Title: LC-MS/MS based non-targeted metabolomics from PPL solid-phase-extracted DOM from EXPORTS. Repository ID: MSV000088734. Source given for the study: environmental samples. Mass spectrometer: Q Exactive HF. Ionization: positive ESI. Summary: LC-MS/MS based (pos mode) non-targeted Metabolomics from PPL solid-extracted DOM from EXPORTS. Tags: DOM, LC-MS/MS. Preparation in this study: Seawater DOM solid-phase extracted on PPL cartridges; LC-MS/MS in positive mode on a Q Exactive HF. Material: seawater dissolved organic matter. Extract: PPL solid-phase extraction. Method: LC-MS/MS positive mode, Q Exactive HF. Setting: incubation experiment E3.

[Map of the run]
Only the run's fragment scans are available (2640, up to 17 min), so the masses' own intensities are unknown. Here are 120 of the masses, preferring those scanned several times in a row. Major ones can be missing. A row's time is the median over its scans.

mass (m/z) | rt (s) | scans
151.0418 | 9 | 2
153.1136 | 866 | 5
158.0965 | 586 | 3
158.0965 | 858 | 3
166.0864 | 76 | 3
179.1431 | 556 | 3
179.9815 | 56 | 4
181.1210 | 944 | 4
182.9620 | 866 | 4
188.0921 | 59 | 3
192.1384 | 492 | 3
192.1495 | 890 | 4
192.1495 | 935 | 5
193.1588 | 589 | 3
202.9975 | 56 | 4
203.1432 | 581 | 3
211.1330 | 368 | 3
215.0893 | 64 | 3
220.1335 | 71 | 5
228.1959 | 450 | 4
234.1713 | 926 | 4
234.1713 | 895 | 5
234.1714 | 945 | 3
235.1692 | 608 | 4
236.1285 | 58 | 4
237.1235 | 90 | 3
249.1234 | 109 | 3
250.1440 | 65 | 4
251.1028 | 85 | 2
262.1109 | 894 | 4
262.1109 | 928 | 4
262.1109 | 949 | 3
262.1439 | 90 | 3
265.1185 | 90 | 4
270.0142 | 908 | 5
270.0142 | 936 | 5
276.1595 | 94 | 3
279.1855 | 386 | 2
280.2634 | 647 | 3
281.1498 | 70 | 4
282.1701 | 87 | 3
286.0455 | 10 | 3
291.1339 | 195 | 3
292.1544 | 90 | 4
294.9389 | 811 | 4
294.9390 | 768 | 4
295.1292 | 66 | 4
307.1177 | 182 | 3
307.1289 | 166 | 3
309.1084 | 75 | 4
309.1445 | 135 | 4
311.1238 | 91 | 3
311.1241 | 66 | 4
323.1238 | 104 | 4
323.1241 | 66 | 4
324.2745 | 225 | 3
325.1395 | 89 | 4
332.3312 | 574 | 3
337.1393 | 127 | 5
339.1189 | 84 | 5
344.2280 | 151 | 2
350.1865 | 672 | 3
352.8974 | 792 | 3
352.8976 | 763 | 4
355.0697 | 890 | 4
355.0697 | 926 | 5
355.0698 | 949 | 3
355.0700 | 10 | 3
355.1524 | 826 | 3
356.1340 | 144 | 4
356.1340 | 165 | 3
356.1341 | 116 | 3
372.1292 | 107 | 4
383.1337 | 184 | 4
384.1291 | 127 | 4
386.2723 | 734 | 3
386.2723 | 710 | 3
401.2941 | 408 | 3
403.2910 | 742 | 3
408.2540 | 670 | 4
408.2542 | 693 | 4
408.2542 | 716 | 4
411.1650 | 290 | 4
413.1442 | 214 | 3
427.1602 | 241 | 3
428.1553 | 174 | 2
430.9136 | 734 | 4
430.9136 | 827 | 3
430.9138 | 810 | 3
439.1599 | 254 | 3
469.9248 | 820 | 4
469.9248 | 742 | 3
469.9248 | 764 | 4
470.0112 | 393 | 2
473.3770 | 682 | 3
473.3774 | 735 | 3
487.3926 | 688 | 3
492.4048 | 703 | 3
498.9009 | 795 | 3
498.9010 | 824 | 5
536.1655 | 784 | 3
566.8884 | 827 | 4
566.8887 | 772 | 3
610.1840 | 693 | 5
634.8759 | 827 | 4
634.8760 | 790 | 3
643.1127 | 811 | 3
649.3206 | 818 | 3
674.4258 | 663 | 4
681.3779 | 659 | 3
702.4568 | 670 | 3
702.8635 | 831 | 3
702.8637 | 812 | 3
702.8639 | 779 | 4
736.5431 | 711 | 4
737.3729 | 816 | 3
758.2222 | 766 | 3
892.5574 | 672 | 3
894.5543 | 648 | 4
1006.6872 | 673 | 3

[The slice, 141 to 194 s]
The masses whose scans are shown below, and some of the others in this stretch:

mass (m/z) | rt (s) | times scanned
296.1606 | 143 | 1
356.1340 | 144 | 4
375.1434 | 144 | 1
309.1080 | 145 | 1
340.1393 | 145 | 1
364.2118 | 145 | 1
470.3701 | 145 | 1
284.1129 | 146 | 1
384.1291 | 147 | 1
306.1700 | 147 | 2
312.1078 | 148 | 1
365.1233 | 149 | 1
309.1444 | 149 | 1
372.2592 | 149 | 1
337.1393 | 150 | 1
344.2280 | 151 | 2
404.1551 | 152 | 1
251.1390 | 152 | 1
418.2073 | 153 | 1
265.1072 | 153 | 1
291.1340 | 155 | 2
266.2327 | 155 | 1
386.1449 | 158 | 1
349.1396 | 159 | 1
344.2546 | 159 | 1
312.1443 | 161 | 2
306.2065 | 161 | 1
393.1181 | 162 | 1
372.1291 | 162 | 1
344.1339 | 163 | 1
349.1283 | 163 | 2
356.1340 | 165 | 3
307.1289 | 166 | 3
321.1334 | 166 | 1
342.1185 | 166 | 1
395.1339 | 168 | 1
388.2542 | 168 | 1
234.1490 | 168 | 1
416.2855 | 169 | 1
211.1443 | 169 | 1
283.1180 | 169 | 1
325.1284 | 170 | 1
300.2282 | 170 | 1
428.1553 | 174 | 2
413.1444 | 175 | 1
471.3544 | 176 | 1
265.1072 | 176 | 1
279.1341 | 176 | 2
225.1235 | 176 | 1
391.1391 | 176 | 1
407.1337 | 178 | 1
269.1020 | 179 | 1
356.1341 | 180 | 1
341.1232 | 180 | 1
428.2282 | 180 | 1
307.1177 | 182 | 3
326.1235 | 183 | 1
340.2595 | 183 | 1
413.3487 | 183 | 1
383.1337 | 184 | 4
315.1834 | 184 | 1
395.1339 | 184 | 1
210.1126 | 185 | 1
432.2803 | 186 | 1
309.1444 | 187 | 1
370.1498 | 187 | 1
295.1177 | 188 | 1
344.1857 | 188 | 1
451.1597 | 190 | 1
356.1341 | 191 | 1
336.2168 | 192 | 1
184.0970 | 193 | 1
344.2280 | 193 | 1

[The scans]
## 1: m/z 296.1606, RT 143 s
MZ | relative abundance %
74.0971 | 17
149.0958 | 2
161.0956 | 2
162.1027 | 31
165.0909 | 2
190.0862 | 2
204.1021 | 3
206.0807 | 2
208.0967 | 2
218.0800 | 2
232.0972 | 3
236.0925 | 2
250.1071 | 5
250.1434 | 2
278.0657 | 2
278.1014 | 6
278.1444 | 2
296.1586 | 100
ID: By mass alone: 162.1027 C9H12N3+, 74.0971 C4H12N+. Formula candidates: C14H22N3O4+ 0.40.

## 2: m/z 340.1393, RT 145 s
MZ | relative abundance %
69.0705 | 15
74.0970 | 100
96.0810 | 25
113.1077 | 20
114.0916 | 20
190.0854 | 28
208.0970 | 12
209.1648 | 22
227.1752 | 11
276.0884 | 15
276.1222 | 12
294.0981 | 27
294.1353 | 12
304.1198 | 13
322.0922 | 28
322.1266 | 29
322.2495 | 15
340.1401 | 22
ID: Ion formula probably C16H22NO7+.
Assigned peaks:
  69.0705 C5H9+
  74.0970 C4H12N+
  96.0810 C6H10N+
  114.0916 C6H12NO+
  208.0970 C11H14NO3+ (loss of C5H8O4)
  294.0981 C14H16NO6+ (loss of C2H6O)
  340.1401 C16H22NO7+ (precursor)

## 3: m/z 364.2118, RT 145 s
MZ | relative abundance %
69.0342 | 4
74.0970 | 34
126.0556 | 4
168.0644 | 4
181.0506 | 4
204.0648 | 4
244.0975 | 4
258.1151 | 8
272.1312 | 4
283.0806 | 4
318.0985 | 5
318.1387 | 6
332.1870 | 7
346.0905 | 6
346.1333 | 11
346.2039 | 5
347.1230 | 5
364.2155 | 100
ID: Mass differences fit CH4O to 332.1870. By mass alone: 126.0556 C6H8NO2+, 74.0970 C4H12N+.

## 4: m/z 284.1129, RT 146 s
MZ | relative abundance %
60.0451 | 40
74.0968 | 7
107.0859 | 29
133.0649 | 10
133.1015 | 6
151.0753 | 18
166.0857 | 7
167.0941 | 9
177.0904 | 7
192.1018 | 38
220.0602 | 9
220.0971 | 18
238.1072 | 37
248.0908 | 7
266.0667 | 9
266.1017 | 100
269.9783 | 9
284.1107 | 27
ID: C13H18NO6+; most likely C13H17NO6 as [M+H]+. No structure assigned.
Assigned peaks:
  60.0451 C2H6NO+
  74.0968 C4H12N+
  107.0859 C8H11+ (loss of C5H7NO6)
  133.0649 C9H9O+ (loss of C4H9NO5)
  133.1015 C10H13+ (loss of C3H5NO6)
  151.0753 C9H11O2+ (loss of C4H7NO4)
  166.0857 C9H12NO2+ (loss of C4H6O4)
  177.0904 C11H13O2+ (loss of C2H5NO4)
  192.1018 C11H14NO2+ (loss of C2H4O4)
  220.0602 C11H10NO4+
  220.0971 C12H14NO3+ (loss of CH2O2 + H2O)
  238.1072 C12H16NO4+ (loss of CH2O2)
  284.1107 C13H18NO6+ (precursor)

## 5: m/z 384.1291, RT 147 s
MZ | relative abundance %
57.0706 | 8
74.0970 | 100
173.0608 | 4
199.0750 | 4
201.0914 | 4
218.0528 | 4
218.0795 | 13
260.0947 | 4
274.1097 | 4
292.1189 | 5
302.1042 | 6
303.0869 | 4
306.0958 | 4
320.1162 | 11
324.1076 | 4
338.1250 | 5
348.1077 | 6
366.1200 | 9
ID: The ion is C17H22NO9+. This scan alone may not settle the call.
Assigned peaks:
  57.0706 C4H9+
  74.0970 C4H12N+
  292.1189 C15H18NO5+ (loss of C2H4O4)
  338.1250 C16H20NO7+ (loss of CH2O2)
  348.1077 C17H18NO7+ (loss of 2 H2O)
  366.1200 C17H20NO8+ (loss of H2O)

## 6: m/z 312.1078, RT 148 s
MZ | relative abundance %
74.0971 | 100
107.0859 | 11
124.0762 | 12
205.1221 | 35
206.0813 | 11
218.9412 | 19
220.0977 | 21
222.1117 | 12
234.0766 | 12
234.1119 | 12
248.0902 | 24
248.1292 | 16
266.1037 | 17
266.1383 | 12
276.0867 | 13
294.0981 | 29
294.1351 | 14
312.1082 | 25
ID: C14H18NO7+; most likely C14H17NO7 as [M+H]+. No structure assigned.
Chance of each structure for C14H17NO7 [M+H]+:
  O=C(O)CCC(NC(Cc1ccc(O)cc1)C(=O)O)C(=O)O, p=28%
  Dhurrin, N#CC(OC1OC(CO)C(O)C(O)C1O)c1ccc(O)cc1, p=6%
  none of these, p=66%
Assigned peaks:
  74.0971 C4H12N+
  107.0859 C8H11+
  124.0762 C7H10NO+ (loss of C7H8O6)
  205.1221 C13H17O2+ (loss of CHNO5)
  206.0813 C11H12NO3+ (loss of C3H6O4)
  220.0977 C12H14NO3+ (loss of C2H4O4)
  234.0766 C12H12NO4+ (loss of C2H6O3)
  266.1037 C13H16NO5+ (loss of CH2O2)
  276.0867 C14H14NO5+ (loss of 2 H2O)
  294.0981 C14H16NO6+ (loss of H2O)
  312.1082 C14H18NO7+ (precursor)

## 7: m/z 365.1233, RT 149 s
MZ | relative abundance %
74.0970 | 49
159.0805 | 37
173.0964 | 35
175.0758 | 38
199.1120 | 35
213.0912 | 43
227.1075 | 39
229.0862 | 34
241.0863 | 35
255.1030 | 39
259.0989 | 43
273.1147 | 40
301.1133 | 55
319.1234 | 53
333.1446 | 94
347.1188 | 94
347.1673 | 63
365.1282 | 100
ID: C18H21O8+; most likely C18H20O8 as [M+H]+. No structure assigned.
Assigned peaks:
  159.0805 C11H11O+
  173.0964 C12H13O+ (loss of C6H8O7)
  175.0758 C11H11O2+ (loss of C7H10O6)
  199.1120 C14H15O+ (loss of C4H6O7)
  213.0912 C14H13O2+ (loss of C4H8O6)
  227.1075 C15H15O2+ (loss of C3H6O6)
  229.0862 C14H13O3+ (loss of C4H8O5)
  241.0863 C15H13O3+ (loss of C3H8O5)
  255.1030 C16H15O3+ (loss of C2H6O5)
  365.1282 C18H21O8+ (precursor)

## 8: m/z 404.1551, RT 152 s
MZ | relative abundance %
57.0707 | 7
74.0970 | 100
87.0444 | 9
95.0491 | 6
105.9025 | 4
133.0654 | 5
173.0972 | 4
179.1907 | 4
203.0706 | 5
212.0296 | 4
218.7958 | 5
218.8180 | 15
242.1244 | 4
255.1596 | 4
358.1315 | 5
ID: Formula candidates: C17H26NO10+ 0.76. Assuming C17H26NO10+: fragment formulas: 255.1596 C14H23O4+, 242.1244 C8H20NO7+, 203.0706 C12H11O3+, 173.0972 C12H13O+, 133.0654 C9H9O+, 95.0491 C6H7O+, 87.0444 C4H7O2+, 57.0707 C4H9+.

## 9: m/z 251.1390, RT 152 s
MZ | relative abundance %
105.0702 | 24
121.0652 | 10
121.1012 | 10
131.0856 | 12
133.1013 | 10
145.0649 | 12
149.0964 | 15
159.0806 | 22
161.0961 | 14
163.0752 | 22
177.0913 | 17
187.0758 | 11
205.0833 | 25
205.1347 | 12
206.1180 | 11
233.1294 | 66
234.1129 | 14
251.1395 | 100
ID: Tentatively Heptabarb, CCC1(C2=CCCCCC2)C(=O)NC(=O)NC1=O (C13H18N2O3, [M+H]+).
Chance of each structure for C13H18N2O3 [M+H]+:
  Heptabarb, CCC1(C2=CCCCCC2)C(=O)NC(=O)NC1=O, p=65%
  CC12CCC(C(=CC(=O)NC(N)=O)C1=O)C2(C)C, p=4%
  none of these, p=31%
Assigned peaks:
  105.0702 C8H9+ (loss of C5H10N2O3)
  121.0652 C8H9O+ (loss of C5H10N2O2)
  121.1012 C9H13+ (loss of C4H6N2O3)
  131.0856 C10H11+ (loss of C3H8N2O3)
  133.1013 C10H13+ (loss of C3H6N2O3)
  145.0649 C10H9O+ (loss of C3H10N2O2)
  149.0964 C10H13O+ (loss of C3H6N2O2)
  159.0806 C11H11O+ (loss of C2H8N2O2)
  161.0961 C11H13O+ (loss of C2H6N2O2)
  163.0752 C10H11O2+ (loss of C3H8N2O)
  177.0913 C11H13O2+ (loss of C2H6N2O)
  187.0758 C12H11O2+
  205.1347 C12H17N2O+ (loss of CH2O2)
  206.1180 C12H16NO2+ (loss of CH3NO)
  233.1294 C13H17N2O2+ (loss of H2O)
  234.1129 C13H16NO3+ (loss of NH3)
  251.1395 C13H19N2O3+ (precursor)

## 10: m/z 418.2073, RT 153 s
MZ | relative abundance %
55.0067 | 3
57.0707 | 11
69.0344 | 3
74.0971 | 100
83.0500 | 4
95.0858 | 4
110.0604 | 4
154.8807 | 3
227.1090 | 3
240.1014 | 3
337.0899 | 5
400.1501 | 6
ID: By mass alone: 74.0971 C4H12N+. Formula candidates: C19H32NO9+ 0.46.

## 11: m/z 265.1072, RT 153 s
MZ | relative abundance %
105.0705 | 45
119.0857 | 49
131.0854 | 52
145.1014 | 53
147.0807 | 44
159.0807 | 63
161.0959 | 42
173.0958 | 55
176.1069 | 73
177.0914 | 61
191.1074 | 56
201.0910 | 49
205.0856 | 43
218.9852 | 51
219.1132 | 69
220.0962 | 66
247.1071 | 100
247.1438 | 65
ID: The ion is C14H17O5+.
Assigned peaks:
  105.0705 C8H9+ (loss of C6H8O5)
  119.0857 C9H11+ (loss of C5H6O5)
  131.0854 C10H11+ (loss of C4H6O5)
  145.1014 C11H13+ (loss of C3H4O5)
  147.0807 C10H11O+ (loss of C4H6O4)
  159.0807 C11H11O+ (loss of C3H6O4)
  161.0959 C11H13O+ (loss of C3H4O4)
  173.0958 C12H13O+ (loss of C2H4O4)
  177.0914 C11H13O2+ (loss of C3H4O3)
  191.1074 C12H15O2+ (loss of C2H2O3)
  201.0910 C13H13O2+ (loss of CH2O2 + H2O)
  205.0856 C12H13O3+ (loss of C2H4O2)

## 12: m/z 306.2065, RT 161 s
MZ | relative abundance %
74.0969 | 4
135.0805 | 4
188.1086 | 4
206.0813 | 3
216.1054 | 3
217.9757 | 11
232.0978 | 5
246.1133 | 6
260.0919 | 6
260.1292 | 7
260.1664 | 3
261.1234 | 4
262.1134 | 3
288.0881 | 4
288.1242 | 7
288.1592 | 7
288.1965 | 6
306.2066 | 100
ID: C18H28NO3+; most likely C18H27NO3 as [M+H]+. No structure assigned.

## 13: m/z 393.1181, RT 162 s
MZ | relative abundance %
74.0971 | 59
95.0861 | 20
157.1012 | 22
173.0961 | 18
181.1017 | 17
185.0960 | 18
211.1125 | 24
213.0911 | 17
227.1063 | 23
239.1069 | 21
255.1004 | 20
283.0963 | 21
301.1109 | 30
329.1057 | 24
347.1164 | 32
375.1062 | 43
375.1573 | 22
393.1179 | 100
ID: Ion formula probably C19H21O9+.
Assigned peaks:
  95.0861 C7H11+
  157.1012 C12H13+
  173.0961 C12H13O+
  181.1017 C14H13+
  185.0960 C13H13O+
  211.1125 C15H15O+ (loss of C4H6O8)
  213.0911 C14H13O2+ (loss of C5H8O7)
  227.1063 C15H15O2+ (loss of C4H6O7)
  239.1069 C16H15O2+ (loss of C3H6O7)
  283.0963 C17H15O4+ (loss of C2H6O5)
  393.1179 C19H21O9+ (precursor)

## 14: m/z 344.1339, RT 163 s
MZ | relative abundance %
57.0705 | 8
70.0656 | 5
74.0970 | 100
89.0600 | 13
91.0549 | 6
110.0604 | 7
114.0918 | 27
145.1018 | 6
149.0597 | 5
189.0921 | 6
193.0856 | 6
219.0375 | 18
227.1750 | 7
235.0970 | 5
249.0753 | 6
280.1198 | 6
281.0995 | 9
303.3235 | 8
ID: Ion formula probably C15H22NO8+.
Assigned peaks:
  57.0705 C4H9+
  70.0656 C4H8N+
  74.0970 C4H12N+
  89.0600 C4H9O2+
  91.0549 C7H7+
  110.0604 C6H8NO+
  114.0918 C6H12NO+
  145.1018 C11H13+ (loss of C4H9NO8)
  149.0597 C9H9O2+ (loss of C6H13NO6)
  189.0921 C12H13O2+ (loss of C3H9NO6)
  193.0856 C11H13O3+ (loss of C4H9NO5)
  219.0375 C7H9NO7+•
  235.0970 C13H15O4+ (loss of C2H7NO4)

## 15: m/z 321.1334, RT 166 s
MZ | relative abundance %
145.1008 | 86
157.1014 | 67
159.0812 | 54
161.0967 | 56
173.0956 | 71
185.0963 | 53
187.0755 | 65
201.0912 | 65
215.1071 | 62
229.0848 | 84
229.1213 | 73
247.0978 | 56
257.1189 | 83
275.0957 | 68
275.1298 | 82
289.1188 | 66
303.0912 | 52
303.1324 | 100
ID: The ion is C17H21O6+.
Chance of each structure for C17H20O6 [M+H]+:
  PR toxin, CC(=O)OC1C2OC2C2=CC(=O)C3(CC2(C)C1C)OC3(C)C=O, p=34%
  none of these, p=66%
Assigned peaks:
  145.1008 C11H13+ (loss of C6H8O6)
  157.1014 C12H13+ (loss of C5H8O6)
  159.0812 C11H11O+ (loss of C6H10O5)
  161.0967 C11H13O+ (loss of C6H8O5)
  173.0956 C12H13O+ (loss of C5H8O5)
  185.0963 C13H13O+ (loss of C4H8O5)
  187.0755 C12H11O2+ (loss of C5H10O4)
  201.0912 C13H13O2+ (loss of C4H8O4)
  215.1071 C14H15O2+ (loss of C3H6O4)
  247.0978 C14H15O4+ (loss of C3H6O2)

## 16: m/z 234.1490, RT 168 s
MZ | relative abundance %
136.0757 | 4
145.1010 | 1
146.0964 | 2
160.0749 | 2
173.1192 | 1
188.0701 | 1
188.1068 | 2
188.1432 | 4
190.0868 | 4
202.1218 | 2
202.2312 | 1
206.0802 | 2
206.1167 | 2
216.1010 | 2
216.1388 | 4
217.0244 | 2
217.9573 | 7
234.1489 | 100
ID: The ion is C14H20NO2+.

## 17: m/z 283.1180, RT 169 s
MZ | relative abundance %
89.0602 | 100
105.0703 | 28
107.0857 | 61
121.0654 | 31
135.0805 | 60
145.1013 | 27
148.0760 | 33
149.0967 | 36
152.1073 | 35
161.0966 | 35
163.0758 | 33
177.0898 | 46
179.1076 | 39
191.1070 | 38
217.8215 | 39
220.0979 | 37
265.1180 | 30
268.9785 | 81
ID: Ion formula probably C14H19O6+.
Assigned peaks:
  89.0602 C4H9O2+ (loss of C10H10O4)
  105.0703 C8H9+ (loss of C6H10O6)
  107.0857 C8H11+ (loss of C6H8O6)
  121.0654 C8H9O+ (loss of C6H10O5)
  135.0805 C9H11O+ (loss of C5H8O5)
  145.1013 C11H13+ (loss of C3H6O6)
  149.0967 C10H13O+ (loss of C4H6O5)
  161.0966 C11H13O+ (loss of C3H6O5)
  163.0758 C10H11O2+ (loss of C4H8O4)
  179.1076 C11H15O2+ (loss of C3H4O4)
  191.1070 C12H15O2+ (loss of C2H4O4)

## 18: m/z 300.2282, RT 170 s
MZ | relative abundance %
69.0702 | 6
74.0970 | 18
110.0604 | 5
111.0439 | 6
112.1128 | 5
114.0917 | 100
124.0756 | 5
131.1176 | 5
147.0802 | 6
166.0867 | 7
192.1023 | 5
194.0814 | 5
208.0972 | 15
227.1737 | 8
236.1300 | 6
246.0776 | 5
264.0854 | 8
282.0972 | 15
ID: C15H30N3O3+; most likely C15H29N3O3 as [M+H]+. No structure assigned. This scan alone may not settle the call.
Assigned peaks:
  69.0702 C5H9+
  74.0970 C4H12N+
  110.0604 C6H8NO+ (loss of C9H22N2O2)
  111.0439 C6H7O2+ (loss of C9H23N3O)
  112.1128 C7H14N+ (loss of C8H16N2O3)
  114.0917 C6H12NO+ (loss of C9H18N2O2)
  124.0756 C7H10NO+ (loss of C8H20N2O2)
  131.1176 C6H15N2O+ (loss of C9H15NO2)
  147.0802 C10H11O+

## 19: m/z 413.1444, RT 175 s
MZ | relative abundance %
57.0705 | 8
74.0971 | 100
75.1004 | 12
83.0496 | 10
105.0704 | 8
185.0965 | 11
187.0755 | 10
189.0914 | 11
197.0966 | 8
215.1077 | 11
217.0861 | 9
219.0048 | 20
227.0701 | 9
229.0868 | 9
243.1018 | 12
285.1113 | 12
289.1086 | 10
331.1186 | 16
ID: Ion formula probably C19H25O10+. Much of the strong signal is not assigned to this ion.

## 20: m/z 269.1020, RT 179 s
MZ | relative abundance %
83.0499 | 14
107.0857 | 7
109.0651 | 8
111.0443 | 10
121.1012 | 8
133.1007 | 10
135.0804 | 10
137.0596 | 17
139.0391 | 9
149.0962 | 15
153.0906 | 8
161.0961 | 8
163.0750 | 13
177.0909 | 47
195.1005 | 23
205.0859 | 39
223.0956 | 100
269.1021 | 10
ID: C13H17O6+; most likely C13H16O6 as [M+H]+. No structure assigned.
Assigned peaks:
  83.0499 C5H7O+ (loss of C8H10O5)
  107.0857 C8H11+ (loss of C5H6O6)
  109.0651 C7H9O+ (loss of C6H8O5)
  111.0443 C6H7O2+ (loss of C7H10O4)
  121.1012 C9H13+ (loss of C4H4O6)
  133.1007 C10H13+ (loss of C3H4O6)
  135.0804 C9H11O+ (loss of C4H6O5)
  137.0596 C8H9O2+ (loss of C5H8O4)
  139.0391 C7H7O3+ (loss of C6H10O3)
  149.0962 C10H13O+ (loss of C3H4O5)
  153.0906 C9H13O2+ (loss of C4H4O4)
  161.0961 C11H13O+ (loss of C2H4O5)
  163.0750 C10H11O2+ (loss of C3H6O4)
  177.0909 C11H13O2+ (loss of C2H4O4)
  205.0859 C12H13O3+ (loss of CH2O2 + H2O)
  269.1021 C13H17O6+ (precursor)

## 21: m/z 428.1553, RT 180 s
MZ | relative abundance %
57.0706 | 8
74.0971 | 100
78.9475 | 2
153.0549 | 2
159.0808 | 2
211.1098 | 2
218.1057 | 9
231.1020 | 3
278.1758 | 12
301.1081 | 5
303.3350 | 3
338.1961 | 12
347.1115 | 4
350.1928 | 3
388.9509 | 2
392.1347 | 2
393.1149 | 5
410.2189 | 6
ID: Ion formula probably C19H26NO10+. This ion alone may not settle the call.
Assigned peaks:
  57.0706 C4H9+
  278.1758 C16H24NO3+ (loss of C3H2O7)
  301.1081 C17H17O5+

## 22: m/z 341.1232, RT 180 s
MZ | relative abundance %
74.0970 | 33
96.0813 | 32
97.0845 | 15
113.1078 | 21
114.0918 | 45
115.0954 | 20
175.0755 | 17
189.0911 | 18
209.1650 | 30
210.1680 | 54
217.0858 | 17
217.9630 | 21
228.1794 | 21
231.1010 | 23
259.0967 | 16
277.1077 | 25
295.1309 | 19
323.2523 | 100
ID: Ion formula probably C16H21O8+.

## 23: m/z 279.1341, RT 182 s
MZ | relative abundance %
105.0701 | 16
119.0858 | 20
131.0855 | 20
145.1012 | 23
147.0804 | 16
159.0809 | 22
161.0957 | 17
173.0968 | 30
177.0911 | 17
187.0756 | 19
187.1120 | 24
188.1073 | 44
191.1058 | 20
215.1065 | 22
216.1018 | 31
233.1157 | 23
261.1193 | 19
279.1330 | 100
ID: Ion formula probably C14H19N2O4+. This scan alone may not settle the call.
Assigned peaks:
  105.0701 C8H9+ (loss of C6H10N2O4)
  119.0858 C9H11+ (loss of C5H8N2O4)
  131.0855 C10H11+ (loss of C4H8N2O4)
  145.1012 C11H13+ (loss of C3H6N2O4)
  147.0804 C10H11O+ (loss of C4H8N2O3)
  159.0809 C11H11O+ (loss of C3H8N2O3)
  161.0957 C11H13O+ (loss of C3H6N2O3)
  173.0968 C12H13O+ (loss of C2H6N2O3)
  177.0911 C11H13O2+ (loss of C3H6N2O2)
  187.0756 C12H11O2+ (loss of C2H8N2O2)
  187.1120 C13H15O+ (loss of CH4N2O3)
  188.1073 C12H14NO+ (loss of C2H5NO3)
  216.1018 C13H14NO2+ (loss of CH5NO2)
  279.1330 C14H19N2O4+ (precursor)

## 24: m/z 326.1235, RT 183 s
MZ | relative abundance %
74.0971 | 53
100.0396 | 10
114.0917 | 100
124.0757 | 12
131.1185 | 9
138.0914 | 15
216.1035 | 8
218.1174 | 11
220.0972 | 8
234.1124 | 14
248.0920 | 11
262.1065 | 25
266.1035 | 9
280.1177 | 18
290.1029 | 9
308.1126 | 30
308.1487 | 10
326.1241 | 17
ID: C15H20NO7+; most likely C15H19NO7 as [M+H]+. No structure assigned. This scan alone may not settle the call.
Assigned peaks:
  74.0971 C4H12N+
  100.0396 C4H6NO2+
  114.0917 C6H12NO+
  124.0757 C7H10NO+
  138.0914 C8H12NO+ (loss of C7H8O6)
  218.1174 C13H16NO2+ (loss of C2H4O5)
  220.0972 C12H14NO3+ (loss of C3H6O4)
  234.1124 C13H16NO3+ (loss of C2H4O4)
  248.0920 C13H14NO4+ (loss of C2H6O3)
  266.1035 C13H16NO5+ (loss of C2H4O2)
  280.1177 C14H18NO5+ (loss of CH2O2)
  290.1029 C15H16NO5+ (loss of 2 H2O)
  308.1126 C15H18NO6+ (loss of H2O)
  326.1241 C15H20NO7+ (precursor)

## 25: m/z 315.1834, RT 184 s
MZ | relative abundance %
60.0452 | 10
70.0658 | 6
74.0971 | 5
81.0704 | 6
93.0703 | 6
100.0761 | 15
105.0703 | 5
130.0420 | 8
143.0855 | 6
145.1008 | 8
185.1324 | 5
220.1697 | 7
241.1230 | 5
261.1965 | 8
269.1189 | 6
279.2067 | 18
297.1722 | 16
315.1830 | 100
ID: Mass differences fit HCl to 279.2067. By mass alone: 143.0855 C11H11+, 105.0703 C8H9+, 100.0761 C5H10NO+, 93.0703 C7H9+, 81.0704 C6H9+, 74.0971 C4H12N+, 70.0658 C4H8N+.

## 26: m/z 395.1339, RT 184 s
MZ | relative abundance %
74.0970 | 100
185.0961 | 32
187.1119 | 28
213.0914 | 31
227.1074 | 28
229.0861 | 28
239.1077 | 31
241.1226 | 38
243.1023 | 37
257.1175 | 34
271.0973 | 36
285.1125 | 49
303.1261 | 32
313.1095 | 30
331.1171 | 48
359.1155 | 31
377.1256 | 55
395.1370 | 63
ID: C19H23O9+; most likely C19H22O9 as [M+H]+. No structure assigned.
Assigned peaks:
  185.0961 C13H13O+
  187.1119 C13H15O+
  213.0914 C14H13O2+ (loss of C5H10O7)
  227.1074 C15H15O2+ (loss of C4H8O7)
  229.0861 C14H13O3+ (loss of C5H10O6)
  239.1077 C16H15O2+ (loss of C3H8O7)
  241.1226 C16H17O2+ (loss of C3H6O7)
  243.1023 C15H15O3+ (loss of C4H8O6)
  257.1175 C16H17O3+ (loss of C3H6O6)
  271.0973 C16H15O4+ (loss of C3H8O5)
  285.1125 C17H17O4+ (loss of C2H6O5)
  395.1370 C19H23O9+ (precursor)

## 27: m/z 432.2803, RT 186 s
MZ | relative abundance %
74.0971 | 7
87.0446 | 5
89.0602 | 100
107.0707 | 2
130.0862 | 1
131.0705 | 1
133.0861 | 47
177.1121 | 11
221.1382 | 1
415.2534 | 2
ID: Likely Nonaethylene glycol, OCCOCCOCCOCCOCCOCCOCCOCCOCCO (C18H38O10, [M+NH4]+).
Chance of each structure for C18H38O10 [M+NH4]+:
  Nonaethylene glycol, OCCOCCOCCOCCOCCOCCOCCOCCOCCO, p=87%
  none of these, p=13%
Assigned peaks:
  87.0446 C4H7O2+
  89.0602 C4H9O2+ (*CCOCCO)
  133.0861 C6H13O3+ (*CCOCCOCCO)
  177.1121 C8H17O4+ (*CCOCCOCCOCCO)

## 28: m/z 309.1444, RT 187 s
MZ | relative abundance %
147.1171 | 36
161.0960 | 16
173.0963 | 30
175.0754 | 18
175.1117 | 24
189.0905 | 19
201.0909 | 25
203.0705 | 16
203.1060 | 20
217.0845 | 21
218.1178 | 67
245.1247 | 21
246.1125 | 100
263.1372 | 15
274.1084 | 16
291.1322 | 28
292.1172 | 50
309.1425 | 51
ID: Mass differences fit H2O + NH3 to 274.1084. By mass alone: 161.0960 C11H13O+, 147.1171 C11H15+.

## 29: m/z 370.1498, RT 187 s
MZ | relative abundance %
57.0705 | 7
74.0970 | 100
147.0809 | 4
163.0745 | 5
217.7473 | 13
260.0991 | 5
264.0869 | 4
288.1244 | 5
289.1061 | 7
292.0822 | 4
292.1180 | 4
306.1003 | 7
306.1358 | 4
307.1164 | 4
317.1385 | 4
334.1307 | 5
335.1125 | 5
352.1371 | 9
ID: Ion formula probably C17H24NO8+.
Assigned peaks:
  57.0705 C4H9+
  74.0970 C4H12N+
  147.0809 C10H11O+
  264.0869 C13H14NO5+ (loss of C4H10O3)
  288.1244 C16H18NO4+
  292.0822 C14H14NO6+
  335.1125 C17H19O7+ (loss of H2O + NH3)

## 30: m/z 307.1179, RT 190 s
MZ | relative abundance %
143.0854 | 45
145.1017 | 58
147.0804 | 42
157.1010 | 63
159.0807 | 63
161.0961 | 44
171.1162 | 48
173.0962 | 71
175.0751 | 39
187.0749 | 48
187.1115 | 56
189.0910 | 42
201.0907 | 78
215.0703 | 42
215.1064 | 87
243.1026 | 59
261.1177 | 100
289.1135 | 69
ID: Mass differences fit CH2O2 + H2O to 243.1026, C5H8O4 to 175.0751. By mass alone: 161.0961 C11H13O+, 147.0804 C10H11O+, 145.1017 C11H13+, 143.0854 C11H11+.

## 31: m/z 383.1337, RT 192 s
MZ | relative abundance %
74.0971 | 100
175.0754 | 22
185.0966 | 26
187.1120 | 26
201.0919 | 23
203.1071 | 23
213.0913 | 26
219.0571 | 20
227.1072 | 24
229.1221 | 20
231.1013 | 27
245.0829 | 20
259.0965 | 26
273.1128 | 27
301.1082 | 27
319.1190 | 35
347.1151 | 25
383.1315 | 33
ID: C18H23O9+; most likely C18H22O9 as [M+H]+. No structure assigned.
Assigned peaks:
  175.0754 C11H11O2+
  185.0966 C13H13O+ (loss of C5H10O8)
  187.1120 C13H15O+ (loss of C5H8O8)
  201.0919 C13H13O2+ (loss of C5H10O7)
  203.1071 C13H15O2+ (loss of C5H8O7)
  213.0913 C14H13O2+ (loss of C4H10O7)
  227.1072 C15H15O2+ (loss of C3H8O7)
  229.1221 C15H17O2+ (loss of C3H6O7)
  231.1013 C14H15O3+ (loss of C4H8O6)
  259.0965 C15H15O4+ (loss of C3H8O5)
  273.1128 C16H17O4+ (loss of C2H6O5)
  301.1082 C17H17O5+
  319.1190 C17H19O6+ (loss of CH2O2 + H2O)
  383.1315 C18H23O9+ (precursor)

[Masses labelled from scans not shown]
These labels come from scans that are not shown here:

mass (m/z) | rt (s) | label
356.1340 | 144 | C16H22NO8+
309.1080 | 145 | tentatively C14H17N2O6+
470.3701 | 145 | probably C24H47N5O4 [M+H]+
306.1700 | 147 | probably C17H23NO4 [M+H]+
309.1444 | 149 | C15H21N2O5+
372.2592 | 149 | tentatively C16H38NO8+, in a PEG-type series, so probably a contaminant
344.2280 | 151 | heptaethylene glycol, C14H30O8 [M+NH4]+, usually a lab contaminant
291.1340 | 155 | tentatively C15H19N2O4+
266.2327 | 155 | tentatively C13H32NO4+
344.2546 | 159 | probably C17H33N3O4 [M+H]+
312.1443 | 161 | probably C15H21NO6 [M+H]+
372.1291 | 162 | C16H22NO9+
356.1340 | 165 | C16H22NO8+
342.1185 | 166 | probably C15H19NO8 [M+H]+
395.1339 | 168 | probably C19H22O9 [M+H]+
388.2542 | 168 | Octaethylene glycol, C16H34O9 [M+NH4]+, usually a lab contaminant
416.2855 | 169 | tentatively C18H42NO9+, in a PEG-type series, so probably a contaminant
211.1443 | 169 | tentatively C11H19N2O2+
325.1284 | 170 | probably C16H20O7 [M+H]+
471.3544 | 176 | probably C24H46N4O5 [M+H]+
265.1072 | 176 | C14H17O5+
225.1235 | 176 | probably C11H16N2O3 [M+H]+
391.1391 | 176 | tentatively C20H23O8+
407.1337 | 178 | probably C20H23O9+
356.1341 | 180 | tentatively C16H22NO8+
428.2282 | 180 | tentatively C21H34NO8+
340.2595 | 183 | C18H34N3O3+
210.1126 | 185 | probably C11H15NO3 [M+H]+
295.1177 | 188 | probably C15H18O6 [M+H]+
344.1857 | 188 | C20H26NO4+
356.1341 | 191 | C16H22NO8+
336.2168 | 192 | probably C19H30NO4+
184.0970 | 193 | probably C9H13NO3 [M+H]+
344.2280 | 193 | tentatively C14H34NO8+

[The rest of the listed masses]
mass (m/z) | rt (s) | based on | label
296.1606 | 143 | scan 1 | unknown
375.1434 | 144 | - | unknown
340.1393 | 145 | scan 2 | tentatively C16H22NO7+
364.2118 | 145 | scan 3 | unknown
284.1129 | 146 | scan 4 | probably C13H17NO6 [M+H]+
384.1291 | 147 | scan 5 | probably C17H22NO9+
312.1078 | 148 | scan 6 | probably C14H17NO7 [M+H]+
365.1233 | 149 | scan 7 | probably C18H20O8 [M+H]+
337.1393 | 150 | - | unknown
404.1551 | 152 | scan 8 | unknown
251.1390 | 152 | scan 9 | tentatively Heptabarb, C13H18N2O3 [M+H]+
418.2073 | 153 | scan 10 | unknown
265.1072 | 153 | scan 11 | C14H17O5+
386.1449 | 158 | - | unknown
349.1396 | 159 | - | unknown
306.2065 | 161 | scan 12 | probably C18H27NO3 [M+H]+
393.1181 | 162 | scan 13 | tentatively C19H21O9+
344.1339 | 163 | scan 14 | tentatively C15H22NO8+
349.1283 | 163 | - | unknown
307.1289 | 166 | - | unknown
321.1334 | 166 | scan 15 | C17H21O6+
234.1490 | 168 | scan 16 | probably C14H20NO2+
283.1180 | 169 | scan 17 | tentatively C14H19O6+
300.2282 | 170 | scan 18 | probably C15H29N3O3 [M+H]+
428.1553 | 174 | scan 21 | tentatively C19H26NO10+
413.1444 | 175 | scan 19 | tentatively C19H25O10+ (the spectrum may be mixed)
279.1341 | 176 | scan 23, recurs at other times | tentatively C14H19N2O4+ (perhaps background, or a peak's tail)
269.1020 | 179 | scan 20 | probably C13H16O6 [M+H]+
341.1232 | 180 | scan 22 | tentatively C16H21O8+
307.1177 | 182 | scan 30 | unknown
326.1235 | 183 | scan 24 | probably C15H19NO7 [M+H]+
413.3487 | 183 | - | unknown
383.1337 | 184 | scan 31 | probably C18H22O9 [M+H]+
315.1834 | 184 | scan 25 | unknown
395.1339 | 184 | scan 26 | probably C19H22O9 [M+H]+
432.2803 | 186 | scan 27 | likely Nonaethylene glycol, C18H38O10 [M+NH4]+, usually a lab contaminant
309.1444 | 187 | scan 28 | unknown
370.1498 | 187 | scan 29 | tentatively C17H24NO8+
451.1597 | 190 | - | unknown